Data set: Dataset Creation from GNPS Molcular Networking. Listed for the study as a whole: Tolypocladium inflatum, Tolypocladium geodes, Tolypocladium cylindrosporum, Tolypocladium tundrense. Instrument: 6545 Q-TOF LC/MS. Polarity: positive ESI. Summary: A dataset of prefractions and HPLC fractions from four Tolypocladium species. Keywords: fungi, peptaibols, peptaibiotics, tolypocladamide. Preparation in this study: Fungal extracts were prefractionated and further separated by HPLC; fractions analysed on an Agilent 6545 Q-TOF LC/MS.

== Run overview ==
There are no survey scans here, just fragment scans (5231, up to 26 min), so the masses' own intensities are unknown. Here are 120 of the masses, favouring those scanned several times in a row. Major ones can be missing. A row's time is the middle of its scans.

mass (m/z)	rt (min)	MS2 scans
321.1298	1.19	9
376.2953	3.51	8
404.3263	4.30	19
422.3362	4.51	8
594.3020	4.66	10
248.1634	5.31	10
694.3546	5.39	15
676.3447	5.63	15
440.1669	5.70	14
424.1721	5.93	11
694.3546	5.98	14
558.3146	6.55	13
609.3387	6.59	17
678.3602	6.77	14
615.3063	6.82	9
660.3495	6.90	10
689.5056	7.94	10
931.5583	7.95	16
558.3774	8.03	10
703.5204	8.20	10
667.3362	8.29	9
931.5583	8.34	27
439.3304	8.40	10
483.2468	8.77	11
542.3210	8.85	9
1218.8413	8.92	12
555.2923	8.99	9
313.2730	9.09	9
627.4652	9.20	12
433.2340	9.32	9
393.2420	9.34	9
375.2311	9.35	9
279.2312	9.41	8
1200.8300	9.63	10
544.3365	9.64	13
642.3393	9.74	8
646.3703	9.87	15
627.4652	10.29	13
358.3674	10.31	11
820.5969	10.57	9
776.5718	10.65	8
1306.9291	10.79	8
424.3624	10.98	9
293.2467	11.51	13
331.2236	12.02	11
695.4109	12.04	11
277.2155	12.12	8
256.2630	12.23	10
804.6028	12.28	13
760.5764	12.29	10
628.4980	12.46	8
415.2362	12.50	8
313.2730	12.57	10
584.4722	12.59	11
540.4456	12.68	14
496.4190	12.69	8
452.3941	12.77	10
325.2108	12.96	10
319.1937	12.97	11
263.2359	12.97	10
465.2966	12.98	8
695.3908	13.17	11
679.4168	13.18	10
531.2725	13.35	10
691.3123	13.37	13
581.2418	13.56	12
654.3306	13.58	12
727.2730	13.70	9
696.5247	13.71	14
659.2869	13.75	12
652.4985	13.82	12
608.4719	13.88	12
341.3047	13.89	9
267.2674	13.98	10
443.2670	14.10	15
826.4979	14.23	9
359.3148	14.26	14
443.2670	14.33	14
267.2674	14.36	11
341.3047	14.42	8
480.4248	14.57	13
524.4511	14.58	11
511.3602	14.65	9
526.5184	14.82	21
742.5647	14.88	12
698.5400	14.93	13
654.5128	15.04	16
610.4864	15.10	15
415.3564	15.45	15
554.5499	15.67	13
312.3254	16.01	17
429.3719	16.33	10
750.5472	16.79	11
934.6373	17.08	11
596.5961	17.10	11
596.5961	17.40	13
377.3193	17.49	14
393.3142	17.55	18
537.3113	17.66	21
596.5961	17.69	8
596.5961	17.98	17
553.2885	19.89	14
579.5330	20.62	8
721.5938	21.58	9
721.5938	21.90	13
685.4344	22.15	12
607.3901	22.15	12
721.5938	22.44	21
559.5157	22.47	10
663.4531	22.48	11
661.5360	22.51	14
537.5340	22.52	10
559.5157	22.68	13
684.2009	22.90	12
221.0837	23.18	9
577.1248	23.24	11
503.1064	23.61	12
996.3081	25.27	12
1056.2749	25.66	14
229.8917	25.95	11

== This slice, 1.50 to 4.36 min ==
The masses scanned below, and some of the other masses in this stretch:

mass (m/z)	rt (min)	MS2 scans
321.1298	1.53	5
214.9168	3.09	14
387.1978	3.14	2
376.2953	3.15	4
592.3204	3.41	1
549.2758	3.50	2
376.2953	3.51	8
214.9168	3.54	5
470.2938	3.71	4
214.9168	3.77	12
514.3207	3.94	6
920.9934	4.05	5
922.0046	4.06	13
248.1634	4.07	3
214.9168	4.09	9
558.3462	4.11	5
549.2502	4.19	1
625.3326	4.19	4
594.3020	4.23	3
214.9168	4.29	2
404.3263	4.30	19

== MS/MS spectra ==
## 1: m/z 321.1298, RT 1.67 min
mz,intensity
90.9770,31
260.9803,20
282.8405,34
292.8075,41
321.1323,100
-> Best ion formula, uncertain: C15H22NaO6+. This scan alone may not settle the call. Much of the strong signal is not assigned to this ion.

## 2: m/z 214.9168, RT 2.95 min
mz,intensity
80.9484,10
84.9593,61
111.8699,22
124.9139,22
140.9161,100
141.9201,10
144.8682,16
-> Reads as inorganic or metal-containing ion.

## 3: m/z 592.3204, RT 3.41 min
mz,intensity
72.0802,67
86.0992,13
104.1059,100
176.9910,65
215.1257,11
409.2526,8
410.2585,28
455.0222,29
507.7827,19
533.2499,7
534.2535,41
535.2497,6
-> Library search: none. No formula scored well. By mass alone: 104.1059 C5H14NO+, 72.0802 C4H10N+. Possible markers: 104.1059 (choline).

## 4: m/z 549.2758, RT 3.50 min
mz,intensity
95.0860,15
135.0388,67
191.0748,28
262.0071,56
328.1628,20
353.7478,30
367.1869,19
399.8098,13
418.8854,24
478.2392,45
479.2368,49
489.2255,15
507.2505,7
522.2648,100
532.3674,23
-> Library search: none. No formula scored well. Losses from the precursor: HCN to 522.2648. By mass alone: 95.0860 C7H11+.

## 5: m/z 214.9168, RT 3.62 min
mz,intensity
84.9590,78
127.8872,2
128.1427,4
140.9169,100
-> Composition C3H2Cl2N2O3P+; not identified further.

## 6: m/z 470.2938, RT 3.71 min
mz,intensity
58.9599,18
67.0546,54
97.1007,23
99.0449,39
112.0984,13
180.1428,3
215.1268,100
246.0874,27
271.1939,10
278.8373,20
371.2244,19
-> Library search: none. No formula scored well. By mass alone: 99.0449 C5H7O2+, 97.1007 C7H13+, 67.0546 C5H7+.

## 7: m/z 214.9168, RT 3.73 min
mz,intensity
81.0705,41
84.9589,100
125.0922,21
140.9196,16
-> Best ion formula, uncertain: C3H2Cl2N2O3P+. This scan alone may not settle the call. Much of the strong signal is not assigned to this ion.

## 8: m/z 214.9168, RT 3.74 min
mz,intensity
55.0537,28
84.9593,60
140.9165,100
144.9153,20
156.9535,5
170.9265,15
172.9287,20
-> Reads as inorganic or metal-containing ion.

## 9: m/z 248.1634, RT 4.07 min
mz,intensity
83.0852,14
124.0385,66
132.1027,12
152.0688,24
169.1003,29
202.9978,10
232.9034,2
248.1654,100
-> [M+H]+ of C15H21NO2; best candidate, uncertain: Ciclonicate, CC1CC(OC(=O)c2cccnc2)CC(C)(C)C1. Likely class: Pyridines and derivatives.
Ranked candidates for C15H21NO2 [M+H]+:
Ciclonicate, CC1CC(OC(=O)c2cccnc2)CC(C)(C)C1: 0.53
C=CC1CC(C)CC(C)C1c1c(O)cc[nH]c1=O: 0.09
CC1CC(C)C2c3c(cc[nH]c3=O)OC(C)C2C1: 0.05
something else: 0.33
Fragment ions:
83.0852 C6H11+
124.0385 C6H6NO2+
132.1027 C6H14NO2+
169.1003 C13H13+
248.1654 C15H22NO2+ precursor

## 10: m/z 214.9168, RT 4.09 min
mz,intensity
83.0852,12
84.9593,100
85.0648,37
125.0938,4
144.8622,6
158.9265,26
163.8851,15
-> Reads as inorganic or metal-containing ion.

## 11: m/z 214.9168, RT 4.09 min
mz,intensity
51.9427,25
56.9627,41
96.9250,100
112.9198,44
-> Reads as inorganic or metal-containing ion.

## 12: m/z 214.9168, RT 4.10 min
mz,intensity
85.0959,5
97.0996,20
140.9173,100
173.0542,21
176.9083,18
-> Composition C3H2Cl2N2O3P+; not identified further.

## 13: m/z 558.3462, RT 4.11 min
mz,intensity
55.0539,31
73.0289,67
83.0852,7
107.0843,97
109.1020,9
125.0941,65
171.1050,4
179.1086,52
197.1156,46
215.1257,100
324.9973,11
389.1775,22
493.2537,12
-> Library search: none. No formula scored well. By mass alone: 109.1020 C8H13+, 83.0852 C6H11+, 73.0289 C3H5O2+, 55.0539 C4H7+.

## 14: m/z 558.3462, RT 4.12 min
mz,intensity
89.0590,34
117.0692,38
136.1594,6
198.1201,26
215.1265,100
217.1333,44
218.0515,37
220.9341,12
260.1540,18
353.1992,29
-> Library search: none. No formula scored well. By mass alone: 117.0692 C9H9+, 89.0590 C4H9O2+. Possible markers: 89.0590 (polyethylene glycol unit).

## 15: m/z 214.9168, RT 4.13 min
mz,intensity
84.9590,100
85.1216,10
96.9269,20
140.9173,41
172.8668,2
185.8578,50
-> Reads as inorganic or metal-containing ion.

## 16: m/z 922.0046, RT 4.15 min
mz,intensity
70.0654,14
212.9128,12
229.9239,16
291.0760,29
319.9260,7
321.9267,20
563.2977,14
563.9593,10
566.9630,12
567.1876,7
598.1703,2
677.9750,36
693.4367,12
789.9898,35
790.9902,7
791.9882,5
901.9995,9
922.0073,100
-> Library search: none. No formula scored well. Losses from the precursor: HF to 901.9995. By mass alone: 70.0654 C4H8N+. Possible markers: 70.0654 (proline immonium).

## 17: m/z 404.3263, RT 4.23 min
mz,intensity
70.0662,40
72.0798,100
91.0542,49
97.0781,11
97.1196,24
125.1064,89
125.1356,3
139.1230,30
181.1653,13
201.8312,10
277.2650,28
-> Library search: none. Candidate ion formulas, none certain: C24H42N3O2+, score 0.74. If right, neutral C24H41N3O2, [M+H]+. Assuming C24H42N3O2+: peaks explained: 277.2650 C18H33N2+, 139.1230 C8H15N2+, 125.1064 C7H13N2+, 91.0542 C7H7+, 72.0798 C4H10N+.

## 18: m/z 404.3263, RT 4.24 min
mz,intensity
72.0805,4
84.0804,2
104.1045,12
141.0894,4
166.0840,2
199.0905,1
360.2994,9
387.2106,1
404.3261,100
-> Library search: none. No formula scored well. By mass alone: 84.0804 C5H10N+, 72.0805 C4H10N+.

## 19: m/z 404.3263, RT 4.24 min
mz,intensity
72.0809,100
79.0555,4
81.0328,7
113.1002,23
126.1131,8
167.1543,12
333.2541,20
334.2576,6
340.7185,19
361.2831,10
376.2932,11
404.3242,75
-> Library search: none. Candidate ion formulas, none certain: C24H42N3O2+, score 0.59. If right, neutral C24H41N3O2, [M+H]+. Assuming C24H42N3O2+: assigned product ions: 376.2932 C22H38N3O2+, 361.2831 C22H37N2O2+, 333.2541 C20H33N2O2+, 167.1543 C10H19N2+, 81.0328 C5H5O+, 72.0809 C4H10N+. Losses from the precursor: C2H4 to 376.2932.

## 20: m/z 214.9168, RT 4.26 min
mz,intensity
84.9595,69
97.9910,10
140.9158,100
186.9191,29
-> Reads as inorganic or metal-containing ion.

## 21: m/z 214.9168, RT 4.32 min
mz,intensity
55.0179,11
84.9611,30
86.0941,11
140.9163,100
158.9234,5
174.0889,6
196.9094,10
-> Reads as inorganic or metal-containing ion.

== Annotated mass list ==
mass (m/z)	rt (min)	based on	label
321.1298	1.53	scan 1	tentatively C15H22NaO6+ (the spectrum may be mixed)
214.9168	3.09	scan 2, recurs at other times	probably an inorganic or metal-containing ion (perhaps background, or a peak's tail)
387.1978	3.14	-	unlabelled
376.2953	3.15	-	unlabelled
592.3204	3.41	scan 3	unlabelled
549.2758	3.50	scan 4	unlabelled
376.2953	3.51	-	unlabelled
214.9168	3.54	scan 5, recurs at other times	C3H2Cl2N2O3P+ (perhaps background, or a peak's tail)
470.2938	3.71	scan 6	unlabelled
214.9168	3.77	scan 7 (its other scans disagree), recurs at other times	tentatively C3H2Cl2N2O3P+ (the spectrum may be mixed) (perhaps background, or a peak's tail)
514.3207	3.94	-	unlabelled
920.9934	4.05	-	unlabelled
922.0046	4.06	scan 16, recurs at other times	unlabelled (perhaps background, or a peak's tail)
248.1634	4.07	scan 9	tentatively Ciclonicate, C15H21NO2 [M+H]+
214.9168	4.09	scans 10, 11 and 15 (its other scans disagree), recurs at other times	probably an inorganic or metal-containing ion (perhaps background, or a peak's tail)
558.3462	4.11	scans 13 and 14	unlabelled
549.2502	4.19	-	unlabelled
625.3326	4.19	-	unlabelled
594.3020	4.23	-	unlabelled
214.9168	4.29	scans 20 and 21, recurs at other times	probably an inorganic or metal-containing ion (perhaps background, or a peak's tail)
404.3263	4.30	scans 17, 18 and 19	unlabelled